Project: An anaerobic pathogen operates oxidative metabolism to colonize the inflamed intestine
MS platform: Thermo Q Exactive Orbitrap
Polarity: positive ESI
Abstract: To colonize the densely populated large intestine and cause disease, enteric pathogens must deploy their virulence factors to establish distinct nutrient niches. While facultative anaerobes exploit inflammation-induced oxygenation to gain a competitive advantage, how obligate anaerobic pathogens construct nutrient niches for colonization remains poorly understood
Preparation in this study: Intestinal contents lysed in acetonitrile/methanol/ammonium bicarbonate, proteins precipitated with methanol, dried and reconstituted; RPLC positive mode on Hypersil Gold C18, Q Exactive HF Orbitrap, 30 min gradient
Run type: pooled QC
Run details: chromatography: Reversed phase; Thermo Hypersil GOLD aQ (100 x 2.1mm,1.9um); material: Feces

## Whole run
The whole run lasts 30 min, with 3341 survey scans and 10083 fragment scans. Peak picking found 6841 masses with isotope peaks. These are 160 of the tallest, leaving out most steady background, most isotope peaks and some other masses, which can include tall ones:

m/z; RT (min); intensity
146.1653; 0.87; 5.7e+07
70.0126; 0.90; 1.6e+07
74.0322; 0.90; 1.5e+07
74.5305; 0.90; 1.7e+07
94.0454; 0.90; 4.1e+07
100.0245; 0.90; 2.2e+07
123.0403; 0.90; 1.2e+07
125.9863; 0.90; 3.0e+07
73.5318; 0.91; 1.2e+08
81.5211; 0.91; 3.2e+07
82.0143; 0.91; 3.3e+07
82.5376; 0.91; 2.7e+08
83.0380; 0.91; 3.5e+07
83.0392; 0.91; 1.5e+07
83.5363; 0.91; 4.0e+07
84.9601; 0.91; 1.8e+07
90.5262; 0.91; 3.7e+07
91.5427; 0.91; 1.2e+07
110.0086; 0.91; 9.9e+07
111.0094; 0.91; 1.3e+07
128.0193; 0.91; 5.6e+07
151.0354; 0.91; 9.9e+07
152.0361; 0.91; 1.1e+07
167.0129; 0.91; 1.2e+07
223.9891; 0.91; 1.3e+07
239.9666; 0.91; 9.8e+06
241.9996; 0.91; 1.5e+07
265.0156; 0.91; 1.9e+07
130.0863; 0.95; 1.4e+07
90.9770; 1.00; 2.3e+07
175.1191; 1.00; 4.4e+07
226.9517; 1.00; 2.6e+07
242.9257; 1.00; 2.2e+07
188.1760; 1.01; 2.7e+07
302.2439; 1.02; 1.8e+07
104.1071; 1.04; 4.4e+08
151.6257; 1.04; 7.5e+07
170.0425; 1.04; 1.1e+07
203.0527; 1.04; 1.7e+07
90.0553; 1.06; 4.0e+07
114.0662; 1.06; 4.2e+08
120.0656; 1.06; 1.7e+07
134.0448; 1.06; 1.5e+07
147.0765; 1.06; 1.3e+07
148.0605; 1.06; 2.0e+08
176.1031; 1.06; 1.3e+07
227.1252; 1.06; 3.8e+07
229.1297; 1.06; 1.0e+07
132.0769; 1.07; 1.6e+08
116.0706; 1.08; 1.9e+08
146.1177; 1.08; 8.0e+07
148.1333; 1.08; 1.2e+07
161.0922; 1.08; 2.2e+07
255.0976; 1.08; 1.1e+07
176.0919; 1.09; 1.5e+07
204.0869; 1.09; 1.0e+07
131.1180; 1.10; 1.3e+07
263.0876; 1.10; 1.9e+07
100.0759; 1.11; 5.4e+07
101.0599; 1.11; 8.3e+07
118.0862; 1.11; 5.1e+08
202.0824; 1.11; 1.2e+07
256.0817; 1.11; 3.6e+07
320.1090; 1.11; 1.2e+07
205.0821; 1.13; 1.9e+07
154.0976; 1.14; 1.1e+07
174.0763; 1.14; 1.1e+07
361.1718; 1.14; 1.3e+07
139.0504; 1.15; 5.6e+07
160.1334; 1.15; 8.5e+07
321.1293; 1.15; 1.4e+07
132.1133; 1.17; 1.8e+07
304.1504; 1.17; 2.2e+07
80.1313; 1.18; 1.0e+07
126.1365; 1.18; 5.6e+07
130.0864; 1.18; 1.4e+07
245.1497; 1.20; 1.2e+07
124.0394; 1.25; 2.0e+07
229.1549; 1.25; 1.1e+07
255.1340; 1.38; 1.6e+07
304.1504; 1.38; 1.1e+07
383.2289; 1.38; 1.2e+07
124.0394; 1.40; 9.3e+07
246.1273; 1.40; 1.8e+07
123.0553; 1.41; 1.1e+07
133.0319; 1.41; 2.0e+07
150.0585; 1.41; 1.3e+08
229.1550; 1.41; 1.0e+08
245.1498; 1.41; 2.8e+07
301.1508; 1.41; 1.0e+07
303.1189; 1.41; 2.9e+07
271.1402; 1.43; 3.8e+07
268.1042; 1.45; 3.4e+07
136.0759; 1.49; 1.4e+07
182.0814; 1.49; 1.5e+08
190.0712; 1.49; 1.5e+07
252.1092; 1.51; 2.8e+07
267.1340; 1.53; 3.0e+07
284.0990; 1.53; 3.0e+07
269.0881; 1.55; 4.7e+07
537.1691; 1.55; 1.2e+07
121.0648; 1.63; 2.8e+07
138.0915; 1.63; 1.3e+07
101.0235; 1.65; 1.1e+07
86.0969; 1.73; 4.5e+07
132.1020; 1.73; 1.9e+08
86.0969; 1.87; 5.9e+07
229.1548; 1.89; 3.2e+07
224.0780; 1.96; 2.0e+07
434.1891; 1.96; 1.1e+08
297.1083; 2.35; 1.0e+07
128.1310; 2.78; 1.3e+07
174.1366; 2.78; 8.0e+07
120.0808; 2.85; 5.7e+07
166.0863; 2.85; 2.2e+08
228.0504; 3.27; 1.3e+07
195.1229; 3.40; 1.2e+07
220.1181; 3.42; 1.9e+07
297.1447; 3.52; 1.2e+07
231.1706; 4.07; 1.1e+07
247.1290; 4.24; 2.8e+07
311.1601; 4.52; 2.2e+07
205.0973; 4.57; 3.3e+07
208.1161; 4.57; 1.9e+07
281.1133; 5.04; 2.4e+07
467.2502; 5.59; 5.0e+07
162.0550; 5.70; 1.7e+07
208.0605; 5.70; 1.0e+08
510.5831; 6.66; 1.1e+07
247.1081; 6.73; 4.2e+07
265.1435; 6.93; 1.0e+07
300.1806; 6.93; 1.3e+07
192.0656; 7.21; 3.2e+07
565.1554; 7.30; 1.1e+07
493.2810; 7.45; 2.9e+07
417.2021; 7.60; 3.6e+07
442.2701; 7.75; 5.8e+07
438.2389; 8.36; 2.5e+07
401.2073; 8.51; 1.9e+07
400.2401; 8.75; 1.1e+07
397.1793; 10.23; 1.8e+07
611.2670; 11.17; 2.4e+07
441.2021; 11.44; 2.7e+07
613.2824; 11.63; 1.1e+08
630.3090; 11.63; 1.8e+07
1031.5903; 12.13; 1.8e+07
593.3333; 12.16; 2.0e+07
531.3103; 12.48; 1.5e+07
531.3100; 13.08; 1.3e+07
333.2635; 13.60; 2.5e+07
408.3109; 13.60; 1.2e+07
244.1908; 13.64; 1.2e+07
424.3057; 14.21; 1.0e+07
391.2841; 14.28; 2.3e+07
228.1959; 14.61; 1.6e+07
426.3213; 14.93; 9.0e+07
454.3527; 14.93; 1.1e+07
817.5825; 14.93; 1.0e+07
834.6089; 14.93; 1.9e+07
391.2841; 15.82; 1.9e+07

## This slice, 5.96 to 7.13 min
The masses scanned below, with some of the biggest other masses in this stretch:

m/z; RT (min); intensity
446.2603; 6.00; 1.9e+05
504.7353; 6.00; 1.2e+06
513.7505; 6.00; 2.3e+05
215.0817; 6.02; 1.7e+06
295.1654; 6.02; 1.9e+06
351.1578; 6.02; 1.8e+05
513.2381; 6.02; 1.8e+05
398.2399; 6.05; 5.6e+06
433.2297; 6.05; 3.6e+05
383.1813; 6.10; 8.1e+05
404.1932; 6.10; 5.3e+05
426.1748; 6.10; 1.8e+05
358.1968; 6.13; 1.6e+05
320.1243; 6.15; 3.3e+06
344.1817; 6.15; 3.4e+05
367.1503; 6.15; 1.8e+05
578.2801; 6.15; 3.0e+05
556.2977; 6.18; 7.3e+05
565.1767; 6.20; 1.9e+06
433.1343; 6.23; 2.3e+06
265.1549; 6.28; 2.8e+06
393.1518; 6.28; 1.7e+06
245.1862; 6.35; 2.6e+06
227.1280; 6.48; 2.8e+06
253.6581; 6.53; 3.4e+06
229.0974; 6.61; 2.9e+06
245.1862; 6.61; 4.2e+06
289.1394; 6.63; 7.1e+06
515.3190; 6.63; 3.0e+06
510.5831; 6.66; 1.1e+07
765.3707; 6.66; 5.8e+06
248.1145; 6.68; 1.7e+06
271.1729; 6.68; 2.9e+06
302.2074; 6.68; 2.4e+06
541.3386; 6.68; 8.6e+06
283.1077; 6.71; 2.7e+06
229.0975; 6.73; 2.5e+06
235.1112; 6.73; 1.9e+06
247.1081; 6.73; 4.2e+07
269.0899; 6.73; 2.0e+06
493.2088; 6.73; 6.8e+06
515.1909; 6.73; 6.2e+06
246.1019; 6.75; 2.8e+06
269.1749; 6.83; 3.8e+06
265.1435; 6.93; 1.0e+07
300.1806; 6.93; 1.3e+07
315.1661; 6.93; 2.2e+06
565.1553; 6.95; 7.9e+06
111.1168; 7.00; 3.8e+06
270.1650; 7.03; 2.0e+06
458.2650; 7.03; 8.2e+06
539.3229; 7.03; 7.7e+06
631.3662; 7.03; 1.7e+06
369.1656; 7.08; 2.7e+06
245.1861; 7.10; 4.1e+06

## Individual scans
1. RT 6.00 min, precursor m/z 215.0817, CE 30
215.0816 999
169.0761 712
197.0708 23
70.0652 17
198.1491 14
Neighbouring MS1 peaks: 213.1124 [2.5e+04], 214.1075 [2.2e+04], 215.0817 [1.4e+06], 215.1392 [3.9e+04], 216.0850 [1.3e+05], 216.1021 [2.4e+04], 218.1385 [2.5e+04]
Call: C12H11N2O2+; most likely C12H10N2O2 as [M+H]+. No structure assigned. Estimated probability 0.74.
Candidates for C12H10N2O2 [M+H]+, with the chance of each: 4,9-dihydro-3H-pyrido[3,4-b]indole-3-carboxylic acid, O=C(O)C1Cc2c([nH]c3ccccc23)C=N1 0.16 | 2,3-dihydro-1H-perimidine-2-carboxylic acid, O=C(O)C1Nc2cccc3cccc(c23)N1 0.03 | O=C(O)C1=C2N=c3ccccc3=C2CCN1 (in silico) 0.03 | something else 0.78
Assigned peaks: 215.0816 C12H11N2O2+ precursor | 169.0761 C11H9N2+ (loss of CH2O2)

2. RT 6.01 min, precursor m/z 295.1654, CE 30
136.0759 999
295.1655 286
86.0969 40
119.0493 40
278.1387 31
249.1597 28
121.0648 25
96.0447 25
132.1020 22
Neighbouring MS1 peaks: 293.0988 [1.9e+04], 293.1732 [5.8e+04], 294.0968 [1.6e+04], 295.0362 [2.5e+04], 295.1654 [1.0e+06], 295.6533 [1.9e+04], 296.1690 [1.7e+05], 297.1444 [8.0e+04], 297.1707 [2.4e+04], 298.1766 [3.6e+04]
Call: [M+H]+ of H-Tyr-Leu-OH (C15H22N2O4); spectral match. CC(C)CC(NC(=O)C(N)Cc1ccc(O)cc1)C(=O)O The isomer H-Tyr-Ile-OH (CCC(C)C(NC(=O)C(N)Cc1ccc(O)cc1)C(=O)O) fits about as well. Belongs to Organic acids and derivatives > Carboxylic acids and derivatives.
Assigned peaks: 295.1655 C15H23N2O4+ precursor | 278.1387 C15H20NO4+ (loss of NH3) | 249.1597 C14H21N2O2+ (loss of CH2O2) | 136.0759 C8H10NO+ | 132.1020 C6H14NO2+ | 121.0648 C8H9O+ | 119.0493 C8H7O+ | 86.0969 C5H12N+

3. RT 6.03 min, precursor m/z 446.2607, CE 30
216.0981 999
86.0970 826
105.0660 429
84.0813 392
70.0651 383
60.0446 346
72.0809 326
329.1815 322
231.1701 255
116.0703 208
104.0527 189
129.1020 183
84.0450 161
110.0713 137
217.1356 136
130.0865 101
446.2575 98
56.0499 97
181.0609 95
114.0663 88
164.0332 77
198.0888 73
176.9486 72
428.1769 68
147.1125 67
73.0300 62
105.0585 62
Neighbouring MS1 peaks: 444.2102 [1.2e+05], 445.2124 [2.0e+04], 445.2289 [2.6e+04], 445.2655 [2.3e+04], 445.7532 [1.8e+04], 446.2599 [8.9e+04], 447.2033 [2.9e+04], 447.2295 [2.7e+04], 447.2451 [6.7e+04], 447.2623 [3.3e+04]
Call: C19H36N5O7+; most likely C19H35N5O7 as [M+H]+. No structure assigned. Estimated probability 0.95. Likely class: Carboxylic acids and derivatives.
Candidates for C19H35N5O7 [M+H]+, with the chance of each: CC(C)CC(NC(=O)C(CCC(N)=O)NC(=O)C(N)CO)C(=O)NC(C(=O)O)C(C)C (in silico) 0.10 | something else 0.90
Assigned peaks: 446.2575 C19H36N5O7+ precursor | 329.1815 C14H25N4O5+ | 231.1701 C11H23N2O3+ | 216.0981 C8H14N3O4+ | 181.0609 C8H9N2O3+ | 147.1125 C6H15N2O2+ | 130.0865 C6H12NO2+ | 129.1020 C6H13N2O+ | 116.0703 C5H10NO2+ | 114.0663 C4H8N3O+ | 110.0713 C5H8N3+ | 105.0660 C3H9N2O2+ | 86.0970 C5H12N+ | 84.0813 C5H10N+ | 84.0450 C4H6NO+ | 72.0809 C4H10N+ | 70.0651 C4H8N+ | 60.0446 C2H6NO+ | 56.0499 C3H6N+

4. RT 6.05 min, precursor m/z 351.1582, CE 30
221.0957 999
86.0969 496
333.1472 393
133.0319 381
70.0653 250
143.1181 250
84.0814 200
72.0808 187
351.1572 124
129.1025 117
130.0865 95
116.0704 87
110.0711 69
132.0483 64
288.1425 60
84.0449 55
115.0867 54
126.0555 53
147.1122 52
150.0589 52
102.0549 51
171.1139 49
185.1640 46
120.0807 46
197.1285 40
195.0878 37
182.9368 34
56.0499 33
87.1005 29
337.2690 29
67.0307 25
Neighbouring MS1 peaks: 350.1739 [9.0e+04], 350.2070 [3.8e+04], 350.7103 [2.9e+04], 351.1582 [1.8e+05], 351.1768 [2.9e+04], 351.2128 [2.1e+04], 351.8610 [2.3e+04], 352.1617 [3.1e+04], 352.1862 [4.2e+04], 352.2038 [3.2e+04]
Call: Neutral losses: H2O to 333.1472. Ranked ion formulas (unconfirmed): C14H27N2O6S+ 0.85; C17H24ClN4O2+ 0.11. Top candidate: [M+H]+ of C14H26N2O6S. If C14H27N2O6S+: assigned product ions: 333.1472 C14H25N2O5S+, 221.0957 C8H17N2O3S+, 171.1139 C8H15N2O2+, 150.0589 C5H12NO2S+, 147.1122 C6H15N2O2+, 143.1181 C7H15N2O+, 133.0319 C5H9O2S+, 132.0483 C5H10NOS+, 130.0865 C6H12NO2+, 129.1025 C6H13N2O+, 126.0555 C6H8NO2+, 120.0807 C8H10N+, 116.0704 C5H10NO2+, 115.0867 C5H11N2O+, 102.0549 C4H8NO2+, 86.0969 C5H12N+, 84.0814 C5H10N+, 84.0449 C4H6NO+, 72.0808 C4H10N+, 70.0653 C4H8N+. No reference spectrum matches.

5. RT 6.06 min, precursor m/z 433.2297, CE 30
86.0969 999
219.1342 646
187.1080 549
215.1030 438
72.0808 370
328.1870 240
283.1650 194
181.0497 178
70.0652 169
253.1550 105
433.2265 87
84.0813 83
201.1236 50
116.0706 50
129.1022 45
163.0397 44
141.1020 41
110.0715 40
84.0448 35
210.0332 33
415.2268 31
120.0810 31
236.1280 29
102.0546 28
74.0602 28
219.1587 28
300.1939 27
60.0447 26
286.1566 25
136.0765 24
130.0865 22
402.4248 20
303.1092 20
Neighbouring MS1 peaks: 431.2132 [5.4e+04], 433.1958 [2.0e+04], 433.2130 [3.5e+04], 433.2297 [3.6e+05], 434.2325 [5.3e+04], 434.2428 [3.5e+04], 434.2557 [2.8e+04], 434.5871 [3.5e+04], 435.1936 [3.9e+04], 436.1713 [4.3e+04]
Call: C18H33N4O8+; most likely C18H32N4O8 as [M+H]+. No structure assigned. Estimated probability 0.97. Likely class: Polypeptides.
Candidates for C18H32N4O8 [M+H]+, with the chance of each: CCC(C)C(NC(=O)C(NC(=O)C(N)CC(=O)O)C(C)C)C(=O)NC(CO)C(=O)O (in silico) 0.06 | CC(C)CC(NC(=O)C(NC(=O)C(N)CC(=O)O)C(C)C)C(=O)NC(CO)C(=O)O (in silico) 0.04 | something else 0.90
Assigned peaks: 433.2265 C18H33N4O8+ precursor | 328.1870 C15H26N3O5+ | 283.1650 C14H23N2O4+ | 253.1550 C13H21N2O3+ | 219.1342 C9H19N2O4+ | 215.1030 C9H15N2O4+ | 201.1236 C9H17N2O3+ | 187.1080 C8H15N2O3+ | 181.0497 C9H9O4+ | 163.0397 C9H7O3+ | 141.1020 C7H13N2O+ | 129.1022 C6H13N2O+ | 116.0706 C5H10NO2+ | 110.0715 C5H8N3+ | 86.0969 C5H12N+ | 84.0813 C5H10N+ | 72.0808 C4H10N+ | 70.0652 C4H8N+

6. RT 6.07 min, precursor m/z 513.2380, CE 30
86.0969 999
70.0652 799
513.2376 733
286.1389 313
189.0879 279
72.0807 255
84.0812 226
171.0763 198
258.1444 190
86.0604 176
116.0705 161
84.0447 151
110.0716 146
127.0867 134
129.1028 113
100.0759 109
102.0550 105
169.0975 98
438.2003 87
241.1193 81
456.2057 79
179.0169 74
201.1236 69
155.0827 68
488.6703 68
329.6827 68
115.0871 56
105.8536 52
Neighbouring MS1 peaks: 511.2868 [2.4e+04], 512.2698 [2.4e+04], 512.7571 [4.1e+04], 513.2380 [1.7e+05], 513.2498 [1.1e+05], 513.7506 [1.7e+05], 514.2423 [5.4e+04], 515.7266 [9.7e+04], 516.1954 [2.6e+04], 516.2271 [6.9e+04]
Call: Ion formula probably C23H37N4O7S+. This spectrum alone may not be enough to confirm it. Estimated probability 0.80. The spectrum may be mixed.
Assigned peaks: 513.2376 C23H37N4O7S+ precursor | 456.2057 C22H34NO7S+ (loss of CH3N3) | 286.1389 C18H22OS+• | 258.1444 C11H20N3O4+ | 241.1193 C11H17N2O4+ | 201.1236 C9H17N2O3+ | 189.0879 C7H13N2O4+ | 179.0169 C9H7O2S+ | 171.0763 C7H11N2O3+ | 169.0975 C8H13N2O2+ | 155.0827 C7H11N2O2+ | 129.1028 C6H13N2O+ | 127.0867 C6H11N2O+ | 116.0705 C5H10NO2+ | 115.0871 C5H11N2O+ | 110.0716 C5H8N3+ | 102.0550 C4H8NO2+ | 100.0759 C5H10NO+ | 86.0969 C5H12N+ | 86.0604 C4H8NO+ | 84.0812 C5H10N+ | 84.0447 C4H6NO+ | 72.0807 C4H10N+ | 70.0652 C4H8N+

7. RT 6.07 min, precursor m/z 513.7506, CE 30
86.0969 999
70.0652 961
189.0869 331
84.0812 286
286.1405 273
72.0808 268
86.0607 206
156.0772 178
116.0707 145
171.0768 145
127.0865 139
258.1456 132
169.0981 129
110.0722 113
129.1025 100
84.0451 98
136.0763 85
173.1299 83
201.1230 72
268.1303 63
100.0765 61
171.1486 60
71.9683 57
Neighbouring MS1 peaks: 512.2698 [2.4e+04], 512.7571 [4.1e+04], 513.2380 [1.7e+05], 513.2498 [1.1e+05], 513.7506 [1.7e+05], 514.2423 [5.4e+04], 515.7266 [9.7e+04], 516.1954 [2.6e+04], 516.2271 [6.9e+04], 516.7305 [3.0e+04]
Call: By mass alone: 171.0768 C7H11N2O3+, 156.0772 C6H10N3O2+, 136.0763 C8H10NO+, 129.1025 C6H13N2O+, 127.0865 C6H11N2O+, 116.0707 C5H10NO2+, 86.0969 C5H12N+, 84.0812 C5H10N+, 72.0808 C4H10N+, 70.0652 C4H8N+. Formula: undetermined. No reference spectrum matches. The spectrum may be mixed.

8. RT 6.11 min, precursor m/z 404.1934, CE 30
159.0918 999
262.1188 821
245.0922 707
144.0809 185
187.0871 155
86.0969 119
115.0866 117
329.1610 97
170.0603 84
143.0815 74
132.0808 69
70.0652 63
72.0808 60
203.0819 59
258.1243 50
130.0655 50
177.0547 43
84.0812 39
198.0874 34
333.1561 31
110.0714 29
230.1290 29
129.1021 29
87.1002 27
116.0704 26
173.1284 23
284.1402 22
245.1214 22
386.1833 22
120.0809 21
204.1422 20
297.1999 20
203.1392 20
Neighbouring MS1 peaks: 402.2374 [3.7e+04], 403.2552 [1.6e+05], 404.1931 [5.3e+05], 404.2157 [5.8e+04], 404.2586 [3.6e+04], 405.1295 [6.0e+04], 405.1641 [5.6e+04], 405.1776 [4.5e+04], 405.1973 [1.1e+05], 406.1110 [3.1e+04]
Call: C19H26N5O5+; most likely C19H25N5O5 as [M+H]+. No structure assigned. Estimated probability 0.97. Likely class: Polypeptides.
Candidates for C19H25N5O5 [M+H]+, with the chance of each: CC(N)C(=O)NC(C)C(=O)NC(Cc1c[nH]c2ccccc12)C(=O)NCC(=O)O (in silico) 0.22 | something else 0.78
Assigned peaks: 329.1610 C17H21N4O3+ (loss of C2H5NO2) | 262.1188 C13H16N3O3+ | 258.1243 C14H16N3O2+ | 245.0922 C13H13N2O3+ | 203.0819 C11H11N2O2+ | 187.0871 C11H11N2O+ | 177.0547 C10H9O3+ | 170.0603 C11H8NO+ | 159.0918 C10H11N2+ | 144.0809 C10H10N+ | 143.0815 C6H11N2O2+ | 132.0808 C9H10N+ | 130.0655 C9H8N+ | 115.0866 C5H11N2O+ | 86.0969 C5H12N+ | 72.0808 C4H10N+ | 70.0652 C4H8N+

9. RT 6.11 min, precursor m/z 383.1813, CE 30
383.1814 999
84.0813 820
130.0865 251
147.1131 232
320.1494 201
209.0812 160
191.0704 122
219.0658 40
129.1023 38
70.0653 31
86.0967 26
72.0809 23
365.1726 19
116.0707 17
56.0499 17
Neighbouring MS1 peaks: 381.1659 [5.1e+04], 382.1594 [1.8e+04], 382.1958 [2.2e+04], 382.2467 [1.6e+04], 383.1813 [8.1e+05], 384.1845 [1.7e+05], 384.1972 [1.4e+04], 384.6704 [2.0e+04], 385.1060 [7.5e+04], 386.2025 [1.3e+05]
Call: C18H27N2O7+; most likely C18H26N2O7 as [M+H]+. No structure assigned. Estimated probability 0.72. Likely class: Carboxylic acids and derivatives.
Assigned peaks: 383.1814 C18H27N2O7+ precursor | 320.1494 C17H22NO5+ (loss of CH5NO2) | 219.0658 C12H11O4+ | 209.0812 C11H13O4+ | 191.0704 C11H11O3+ | 147.1131 C6H15N2O2+ | 130.0865 C6H12NO2+ | 129.1023 C6H13N2O+ | 84.0813 C5H10N+

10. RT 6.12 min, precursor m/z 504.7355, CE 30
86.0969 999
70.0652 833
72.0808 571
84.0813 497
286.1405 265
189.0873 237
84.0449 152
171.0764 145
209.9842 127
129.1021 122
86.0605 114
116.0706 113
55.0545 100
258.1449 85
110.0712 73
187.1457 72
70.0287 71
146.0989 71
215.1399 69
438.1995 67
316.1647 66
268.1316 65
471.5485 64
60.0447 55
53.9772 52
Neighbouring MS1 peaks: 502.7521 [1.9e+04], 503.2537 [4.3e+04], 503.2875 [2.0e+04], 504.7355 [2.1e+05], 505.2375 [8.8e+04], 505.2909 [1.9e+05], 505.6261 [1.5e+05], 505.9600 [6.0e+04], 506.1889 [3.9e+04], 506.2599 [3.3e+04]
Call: By mass alone: 171.0764 C7H11N2O3+, 129.1021 C6H13N2O+, 116.0706 C5H10NO2+, 110.0712 C5H8N3+, 86.0969 C5H12N+, 86.0605 C4H8NO+, 84.0813 C5H10N+, 84.0449 C4H6NO+, 72.0808 C4H10N+, 70.0652 C4H8N+, 70.0287 C3H4NO+, 60.0447 C2H6NO+, 55.0545 C4H7+. Formula: undetermined. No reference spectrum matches. The spectrum may be mixed.

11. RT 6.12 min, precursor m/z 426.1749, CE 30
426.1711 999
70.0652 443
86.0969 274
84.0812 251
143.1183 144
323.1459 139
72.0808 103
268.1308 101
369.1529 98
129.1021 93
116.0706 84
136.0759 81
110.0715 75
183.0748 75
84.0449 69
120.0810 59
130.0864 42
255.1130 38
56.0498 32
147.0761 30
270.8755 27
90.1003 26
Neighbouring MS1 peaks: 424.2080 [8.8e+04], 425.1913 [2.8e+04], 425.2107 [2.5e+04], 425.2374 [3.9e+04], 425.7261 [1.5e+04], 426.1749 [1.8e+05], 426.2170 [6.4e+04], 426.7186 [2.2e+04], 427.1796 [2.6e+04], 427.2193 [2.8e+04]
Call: Appears at about the same time as scan 8, and together they fit one molecule, C19H25N5O5, as [M+H]+ there and [M+Na]+ here. Going by this scan only: By mass alone: 147.0761 C5H11N2O3+, 143.1183 C7H15N2O+, 136.0759 C8H10NO+, 130.0864 C6H12NO2+, 129.1021 C6H13N2O+, 120.0810 C8H10N+, 116.0706 C5H10NO2+, 110.0715 C5H8N3+, 86.0969 C5H12N+, 84.0812 C5H10N+, 84.0449 C4H6NO+, 72.0808 C4H10N+, 70.0652 C4H8N+, 56.0498 C3H6N+. Formula: undetermined. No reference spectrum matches.

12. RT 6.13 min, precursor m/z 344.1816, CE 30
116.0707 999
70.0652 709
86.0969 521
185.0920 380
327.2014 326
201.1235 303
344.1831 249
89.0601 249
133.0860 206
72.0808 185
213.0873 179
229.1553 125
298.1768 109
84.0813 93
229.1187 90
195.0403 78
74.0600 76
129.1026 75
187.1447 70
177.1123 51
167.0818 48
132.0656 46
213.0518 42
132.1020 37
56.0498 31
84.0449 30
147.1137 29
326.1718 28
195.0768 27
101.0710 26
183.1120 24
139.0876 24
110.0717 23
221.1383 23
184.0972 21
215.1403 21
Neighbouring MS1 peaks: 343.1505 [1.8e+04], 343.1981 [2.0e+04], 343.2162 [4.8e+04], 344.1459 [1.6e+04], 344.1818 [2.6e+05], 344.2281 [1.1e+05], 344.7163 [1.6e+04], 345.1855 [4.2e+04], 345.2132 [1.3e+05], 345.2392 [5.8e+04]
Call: C15H26N3O6+; most likely C15H25N3O6 as [M+H]+. No structure assigned. Estimated probability 1.00.
Assigned peaks: 344.1831 C15H26N3O6+ precursor | 298.1768 C14H24N3O4+ (loss of CH2O2) | 229.1553 C11H21N2O3+ | 229.1187 C10H17N2O4+ | 213.0873 C9H13N2O4+ | 213.0518 C8H9N2O5+ | 201.1235 C9H17N2O3+ | 187.1447 C9H19N2O2+ | 185.0920 C8H13N2O3+ | 177.1123 C8H17O4+ | 167.0818 C8H11N2O2+ | 133.0860 C6H13O3+ | 132.0656 C5H10NO3+ | 129.1026 C6H13N2O+ | 116.0707 C5H10NO2+ | 89.0601 C4H9O2+ | 86.0969 C5H12N+ | 84.0813 C5H10N+ | 74.0600 C3H8NO+ | 72.0808 C4H10N+ | 70.0652 C4H8N+

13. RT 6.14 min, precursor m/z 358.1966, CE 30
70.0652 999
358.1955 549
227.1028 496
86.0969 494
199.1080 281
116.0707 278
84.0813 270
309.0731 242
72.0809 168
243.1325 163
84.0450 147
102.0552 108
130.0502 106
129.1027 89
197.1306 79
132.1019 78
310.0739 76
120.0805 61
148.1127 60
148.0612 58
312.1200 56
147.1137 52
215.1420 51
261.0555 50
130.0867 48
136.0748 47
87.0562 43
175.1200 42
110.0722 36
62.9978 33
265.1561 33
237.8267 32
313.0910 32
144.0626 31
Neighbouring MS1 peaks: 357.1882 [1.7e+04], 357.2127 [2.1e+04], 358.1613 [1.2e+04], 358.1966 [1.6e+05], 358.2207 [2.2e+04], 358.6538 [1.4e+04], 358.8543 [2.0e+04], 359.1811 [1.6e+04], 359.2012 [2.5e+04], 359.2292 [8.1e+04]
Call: C16H28N3O6+; most likely C16H27N3O6 as [M+H]+. No structure assigned. Estimated probability 0.96. Likely class: Carboxylic acids and derivatives.
Candidates for C16H27N3O6 [M+H]+, with the chance of each: Glu-Leu-Pro, CC(C)CC(NC(=O)C(N)CCC(=O)O)C(=O)N1CCCC1C(=O)O 0.09 | Ile-Glu-Pro, CCC(C)C(N)C(=O)NC(CCC(=O)O)C(=O)N1CCCC1C(=O)O 0.05 | Leu-Glu-Pro, CC(C)CC(N)C(=O)NC(CCC(=O)O)C(=O)N1CCCC1C(=O)O 0.04 | Glu-Ile-Pro, CCC(C)C(NC(=O)C(N)CCC(=O)O)C(=O)N1CCCC1C(=O)O 0.03 | something else 0.79
Assigned peaks: 358.1955 C16H28N3O6+ precursor | 227.1028 C10H15N2O4+ | 199.1080 C9H15N2O3+ | 148.1127 C10H14N+ | 148.0612 C5H10NO4+ | 147.1137 C6H15N2O2+ | 132.1019 C6H14NO2+ | 130.0867 C6H12NO2+ | 130.0502 C5H8NO3+ | 129.1027 C6H13N2O+ | 120.0805 C8H10N+ | 116.0707 C5H10NO2+ | 102.0552 C4H8NO2+ | 87.0562 C3H7N2O+ | 86.0969 C5H12N+ | 84.0813 C5H10N+ | 84.0450 C4H6NO+ | 72.0809 C4H10N+ | 70.0652 C4H8N+

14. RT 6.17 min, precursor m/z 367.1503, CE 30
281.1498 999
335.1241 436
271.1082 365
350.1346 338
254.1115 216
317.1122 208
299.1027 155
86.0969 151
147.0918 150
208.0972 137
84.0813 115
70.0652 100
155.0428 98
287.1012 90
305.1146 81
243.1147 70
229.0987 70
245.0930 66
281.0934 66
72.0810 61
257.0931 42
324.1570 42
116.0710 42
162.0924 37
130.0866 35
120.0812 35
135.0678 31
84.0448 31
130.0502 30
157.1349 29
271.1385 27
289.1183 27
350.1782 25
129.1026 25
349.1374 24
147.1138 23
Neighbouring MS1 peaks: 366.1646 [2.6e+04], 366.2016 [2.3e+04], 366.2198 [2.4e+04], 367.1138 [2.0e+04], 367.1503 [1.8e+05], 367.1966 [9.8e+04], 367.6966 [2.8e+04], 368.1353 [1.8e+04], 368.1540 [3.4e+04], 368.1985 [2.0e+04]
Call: Ion formula probably C17H23N2O7+. Estimated probability 0.63.
Assigned peaks: 335.1241 C16H19N2O6+ (loss of CH4O) | 299.1027 C16H15N2O4+ | 281.1498 C14H21N2O4+ (loss of C3H2O3) | 281.0934 C16H13N2O3+ | 271.1082 C15H15N2O3+ | 257.0931 C14H13N2O3+ | 245.0930 C13H13N2O3+ | 208.0972 C11H14NO3+ | 147.0918 C9H11N2+ | 116.0710 C5H10NO2+ | 86.0969 C5H12N+ | 84.0813 C5H10N+ | 72.0810 C4H10N+ | 70.0652 C4H8N+

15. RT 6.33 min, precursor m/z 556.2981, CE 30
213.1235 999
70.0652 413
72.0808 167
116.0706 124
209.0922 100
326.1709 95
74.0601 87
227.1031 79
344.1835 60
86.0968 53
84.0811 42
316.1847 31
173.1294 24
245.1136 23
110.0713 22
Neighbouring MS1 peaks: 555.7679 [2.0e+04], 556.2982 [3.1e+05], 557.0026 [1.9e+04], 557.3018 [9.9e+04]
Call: C25H42N5O9+; most likely C25H41N5O9 as [M+H]+. No structure assigned. Estimated probability 0.99. Likely class: Polypeptides.
Candidates for C25H41N5O9 [M+H]+, with the chance of each: CC(=O)NC(C(=O)NC(C(=O)NC(C(=O)N1CCCC1C(=O)N1CCCC1C(=O)O)C(C)C)C(C)O)C(C)O (in silico) 0.20 | something else 0.80
Assigned peaks: 326.1709 C15H24N3O5+ | 227.1031 C10H15N2O4+ | 213.1235 C10H17N2O3+ | 209.0922 C10H13N2O3+ | 116.0706 C5H10NO2+ | 86.0968 C5H12N+ | 84.0811 C5H10N+ | 74.0601 C3H8NO+ | 72.0808 C4H10N+ | 70.0652 C4H8N+

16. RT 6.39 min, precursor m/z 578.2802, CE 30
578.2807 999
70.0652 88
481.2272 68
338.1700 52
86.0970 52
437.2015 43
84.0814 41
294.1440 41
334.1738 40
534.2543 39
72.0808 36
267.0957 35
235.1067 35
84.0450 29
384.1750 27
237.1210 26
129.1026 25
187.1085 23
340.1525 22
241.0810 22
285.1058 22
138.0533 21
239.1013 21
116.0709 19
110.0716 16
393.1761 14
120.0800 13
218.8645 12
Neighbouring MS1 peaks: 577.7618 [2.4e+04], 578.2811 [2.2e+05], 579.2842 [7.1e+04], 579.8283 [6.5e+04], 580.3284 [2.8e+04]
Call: Appears at about the same time as scan 15, and the two masses fit one molecule, C25H41N5O9, as [M+H]+ there and [M+Na]+ here. That would make the ion C25H41N5NaO9+.
Assigned peaks: 578.2807 C25H41N5NaO9+ precursor | 534.2543 C23H37N5NaO8+ (loss of C2H4O) | 481.2272 C20H34N4NaO8+ (loss of C5H7NO) | 437.2015 C18H30N4NaO7+ | 384.1750 C15H27N3NaO7+ | 340.1525 C18H23NNaO4+ | 334.1738 C15H25N3NaO4+ | 285.1058 C10H18N2NaO6+ | 267.0957 C10H16N2NaO5+ | 241.0810 C8H11N5O4+• | 237.1210 C10H18N2NaO3+ | 235.1067 C10H13N5O2+• | 187.1085 C8H15N2O3+ | 138.0533 C5H9NNaO2+ | 129.1026 C6H13N2O+ | 120.0800 C8H10N+ | 116.0709 C5H10NO2+ | 110.0716 C5H8N3+ | 86.0970 C5H12N+ | 84.0814 C5H10N+ | 84.0450 C4H6NO+ | 72.0808 C4H10N+ | 70.0652 C4H8N+

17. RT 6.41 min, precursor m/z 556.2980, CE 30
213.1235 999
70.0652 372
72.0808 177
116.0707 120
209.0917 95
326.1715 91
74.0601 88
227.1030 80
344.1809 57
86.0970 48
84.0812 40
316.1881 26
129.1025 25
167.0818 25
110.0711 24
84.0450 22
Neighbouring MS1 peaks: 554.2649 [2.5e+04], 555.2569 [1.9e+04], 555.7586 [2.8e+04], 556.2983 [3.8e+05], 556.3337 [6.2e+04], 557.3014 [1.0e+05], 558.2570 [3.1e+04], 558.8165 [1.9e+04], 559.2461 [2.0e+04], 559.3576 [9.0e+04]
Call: C25H42N5O9+; most likely C25H41N5O9 as [M+H]+. No structure assigned. Estimated probability 0.99. Likely class: Polypeptides.
Candidates for C25H41N5O9 [M+H]+, with the chance of each: CC(=O)NC(C(=O)NC(C(=O)NC(C(=O)N1CCCC1C(=O)N1CCCC1C(=O)O)C(C)C)C(C)O)C(C)O (in silico) 0.20 | something else 0.80
Assigned peaks: 344.1809 C15H26N3O6+ | 326.1715 C15H24N3O5+ | 227.1030 C10H15N2O4+ | 213.1235 C10H17N2O3+ | 209.0917 C10H13N2O3+ | 116.0707 C5H10NO2+ | 86.0970 C5H12N+ | 74.0601 C3H8NO+ | 72.0808 C4H10N+ | 70.0652 C4H8N+

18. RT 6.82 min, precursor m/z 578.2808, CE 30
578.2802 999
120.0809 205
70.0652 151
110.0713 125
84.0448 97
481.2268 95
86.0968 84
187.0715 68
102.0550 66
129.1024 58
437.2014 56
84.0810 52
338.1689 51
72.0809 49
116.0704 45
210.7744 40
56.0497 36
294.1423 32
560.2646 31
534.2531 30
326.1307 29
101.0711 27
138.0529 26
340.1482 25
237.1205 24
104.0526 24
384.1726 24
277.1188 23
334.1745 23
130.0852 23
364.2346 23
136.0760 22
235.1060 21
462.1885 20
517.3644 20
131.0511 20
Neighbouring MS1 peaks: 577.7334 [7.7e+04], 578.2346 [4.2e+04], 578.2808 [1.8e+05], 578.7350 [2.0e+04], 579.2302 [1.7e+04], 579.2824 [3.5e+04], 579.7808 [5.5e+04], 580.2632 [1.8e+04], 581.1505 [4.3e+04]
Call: This mass peaks at the same time as that of scan 15, and the two masses fit one molecule, C25H41N5O9, as [M+H]+ there and [M+Na]+ here. So this ion is probably C25H41N5NaO9+.
Assigned peaks: 578.2802 C25H41N5NaO9+ precursor | 534.2531 C23H37N5NaO8+ (loss of C2H4O) | 481.2268 C20H34N4NaO8+ (loss of C5H7NO) | 462.1885 C22H28N3O8+ | 437.2014 C18H30N4NaO7+ | 384.1726 C12H26N5O9+ | 364.2346 C18H30N5O3+ | 340.1482 C13H23N3NaO6+ | 338.1689 C14H25N3NaO5+ | 334.1745 C15H25N3NaO4+ | 326.1307 C9H20N5O8+ | 294.1423 C12H21N3NaO4+ | 277.1188 C14H17N2O4+ | 235.1060 C10H16N2NaO3+ | 187.0715 C7H11N2O4+ | 138.0529 C5H9NNaO2+ | 136.0760 C8H10NO+ | 129.1024 C6H13N2O+ | 120.0809 C8H10N+ | 116.0704 C5H10NO2+ | 110.0713 C5H8N3+ | 102.0550 C4H8NO2+ | 101.0711 C4H9N2O+ | 86.0968 C5H12N+ | 84.0810 C5H10N+ | 84.0448 C4H6NO+ | 72.0809 C4H10N+ | 70.0652 C4H8N+ | 56.0497 C3H6N+

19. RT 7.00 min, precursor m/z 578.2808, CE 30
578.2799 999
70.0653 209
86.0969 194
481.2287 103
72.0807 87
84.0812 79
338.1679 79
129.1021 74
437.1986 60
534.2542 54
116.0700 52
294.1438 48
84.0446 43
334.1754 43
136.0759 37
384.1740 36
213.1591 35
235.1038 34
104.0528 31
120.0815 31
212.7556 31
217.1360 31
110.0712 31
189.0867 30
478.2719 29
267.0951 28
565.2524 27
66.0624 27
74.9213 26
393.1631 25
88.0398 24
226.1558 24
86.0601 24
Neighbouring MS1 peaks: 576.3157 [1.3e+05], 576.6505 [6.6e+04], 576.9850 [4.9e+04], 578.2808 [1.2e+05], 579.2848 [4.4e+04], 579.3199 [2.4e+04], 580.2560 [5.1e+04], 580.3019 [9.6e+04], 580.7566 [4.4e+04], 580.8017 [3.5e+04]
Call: This mass peaks at the same time as that of scan 15, and the two masses fit one molecule, C25H41N5O9, as [M+H]+ there and [M+Na]+ here. That would make the ion C25H41N5NaO9+.
Assigned peaks: 578.2799 C25H41N5NaO9+ precursor | 534.2542 C23H37N5NaO8+ (loss of C2H4O) | 267.0951 C10H16N2NaO5+ | 235.1038 C7H15N4O5+ | 226.1558 C11H20N3O2+ | 213.1591 C11H21N2O2+ | 189.0867 C7H13N2O4+ | 136.0759 C8H10NO+ | 129.1021 C6H13N2O+ | 120.0815 C8H10N+ | 116.0700 C5H10NO2+ | 110.0712 C5H8N3+ | 88.0398 C3H6NO2+ | 86.0969 C5H12N+ | 86.0601 C4H8NO+ | 84.0812 C5H10N+ | 84.0446 C4H6NO+ | 72.0807 C4H10N+ | 70.0653 C4H8N+

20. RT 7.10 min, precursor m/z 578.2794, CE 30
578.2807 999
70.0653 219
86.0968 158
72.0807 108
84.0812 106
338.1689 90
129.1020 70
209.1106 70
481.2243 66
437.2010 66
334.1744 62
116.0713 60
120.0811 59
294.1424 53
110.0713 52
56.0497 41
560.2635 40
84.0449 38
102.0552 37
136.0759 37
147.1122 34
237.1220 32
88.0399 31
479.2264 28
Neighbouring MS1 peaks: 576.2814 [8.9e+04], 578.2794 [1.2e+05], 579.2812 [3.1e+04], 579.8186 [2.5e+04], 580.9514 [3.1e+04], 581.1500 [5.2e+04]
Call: This mass peaks at the same time as that of scan 15, and together they fit one molecule, C25H41N5O9, as [M+H]+ there and [M+Na]+ here. The ion is then C25H41N5NaO9+.
Assigned peaks: 578.2807 C25H41N5NaO9+ precursor | 437.2010 C18H30N4NaO7+ | 338.1689 C14H25N3NaO5+ | 334.1744 C15H25N3NaO4+ | 294.1424 C12H21N3NaO4+ | 237.1220 C10H18N2NaO3+ | 147.1122 C6H15N2O2+ | 136.0759 C8H10NO+ | 129.1020 C6H13N2O+ | 120.0811 C8H10N+ | 116.0713 C5H10NO2+ | 110.0713 C5H8N3+ | 102.0552 C4H8NO2+ | 88.0399 C3H6NO2+ | 86.0968 C5H12N+ | 84.0812 C5H10N+ | 84.0449 C4H6NO+ | 72.0807 C4H10N+ | 70.0653 C4H8N+ | 56.0497 C3H6N+

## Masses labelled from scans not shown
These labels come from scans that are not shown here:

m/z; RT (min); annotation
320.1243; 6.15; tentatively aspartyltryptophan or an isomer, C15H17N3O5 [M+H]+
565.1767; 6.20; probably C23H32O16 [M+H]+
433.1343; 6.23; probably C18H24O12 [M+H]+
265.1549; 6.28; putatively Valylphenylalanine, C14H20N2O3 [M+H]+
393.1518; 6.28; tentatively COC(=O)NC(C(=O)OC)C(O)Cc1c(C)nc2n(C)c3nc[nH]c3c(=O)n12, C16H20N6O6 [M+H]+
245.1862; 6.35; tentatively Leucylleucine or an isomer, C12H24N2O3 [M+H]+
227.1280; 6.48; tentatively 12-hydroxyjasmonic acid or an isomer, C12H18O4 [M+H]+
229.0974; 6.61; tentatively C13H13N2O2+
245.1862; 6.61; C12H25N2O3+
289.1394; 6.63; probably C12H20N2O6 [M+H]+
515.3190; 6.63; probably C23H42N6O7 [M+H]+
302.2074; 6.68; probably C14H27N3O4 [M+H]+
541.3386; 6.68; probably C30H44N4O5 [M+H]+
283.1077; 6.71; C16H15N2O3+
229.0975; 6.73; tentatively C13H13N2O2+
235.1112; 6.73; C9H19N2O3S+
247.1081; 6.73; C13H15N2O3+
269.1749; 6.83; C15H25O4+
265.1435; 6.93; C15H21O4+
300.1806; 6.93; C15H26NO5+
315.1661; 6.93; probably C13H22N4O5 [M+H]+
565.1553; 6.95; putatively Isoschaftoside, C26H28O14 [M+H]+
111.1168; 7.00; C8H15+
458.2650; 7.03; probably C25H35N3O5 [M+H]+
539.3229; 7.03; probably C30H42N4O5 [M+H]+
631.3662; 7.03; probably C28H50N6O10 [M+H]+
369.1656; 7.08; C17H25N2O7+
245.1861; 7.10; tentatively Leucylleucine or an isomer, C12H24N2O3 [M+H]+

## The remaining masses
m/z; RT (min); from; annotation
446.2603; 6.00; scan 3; probably C19H35N5O7 [M+H]+
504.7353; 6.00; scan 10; unlabelled
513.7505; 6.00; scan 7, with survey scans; probably an isotope peak of 513.2491
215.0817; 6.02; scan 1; probably C12H10N2O2 [M+H]+
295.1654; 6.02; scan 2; putatively H-Tyr-Leu-OH or an isomer, C15H22N2O4 [M+H]+
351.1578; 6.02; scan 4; unlabelled
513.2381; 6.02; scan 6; tentatively C23H37N4O7S+ (the spectrum may be mixed)
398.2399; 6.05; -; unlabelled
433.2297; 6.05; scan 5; probably C18H32N4O8 [M+H]+
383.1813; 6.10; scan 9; probably C18H26N2O7 [M+H]+
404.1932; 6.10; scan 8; probably C19H25N5O5 [M+H]+
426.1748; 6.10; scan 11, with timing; probably [M+Na]+ of the molecule that gives 404.1932 (C19H25N5O5)
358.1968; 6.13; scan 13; probably C16H27N3O6 [M+H]+
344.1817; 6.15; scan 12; probably C15H25N3O6 [M+H]+
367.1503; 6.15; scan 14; tentatively C17H23N2O7+
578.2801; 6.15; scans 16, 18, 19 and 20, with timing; probably [M+Na]+ of the molecule that gives 556.2977 (C25H41N5O9)
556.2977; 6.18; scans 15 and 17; probably C25H41N5O9 [M+H]+
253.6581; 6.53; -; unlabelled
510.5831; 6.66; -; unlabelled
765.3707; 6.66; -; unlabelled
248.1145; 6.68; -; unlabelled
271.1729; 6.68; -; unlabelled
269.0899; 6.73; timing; probably [M+Na]+ of the molecule that gives 247.1081 (C13H14N2O3)
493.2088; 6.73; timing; probably [2M+H]+ of the molecule that gives 247.1081 (C13H14N2O3)
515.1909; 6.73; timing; probably [2M+Na]+ of the molecule that gives 247.1081 (C13H14N2O3)
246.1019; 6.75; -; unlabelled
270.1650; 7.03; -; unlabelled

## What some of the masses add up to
- At 6.10 min, 2 masses probably come from one molecule, C19H25N5O5: 404.1932 [M+H]+ and 426.1748 [M+Na]+.
- At 6.18 min, 2 masses probably come from one molecule, C25H41N5O9: 556.2977 [M+H]+ and 578.2801 [M+Na]+.
- At 6.73 min, 4 masses probably come from one molecule, C13H14N2O3: 247.1081 [M+H]+, 269.0899 [M+Na]+, 493.2088 [2M+H]+ and 515.1909 [2M+Na]+.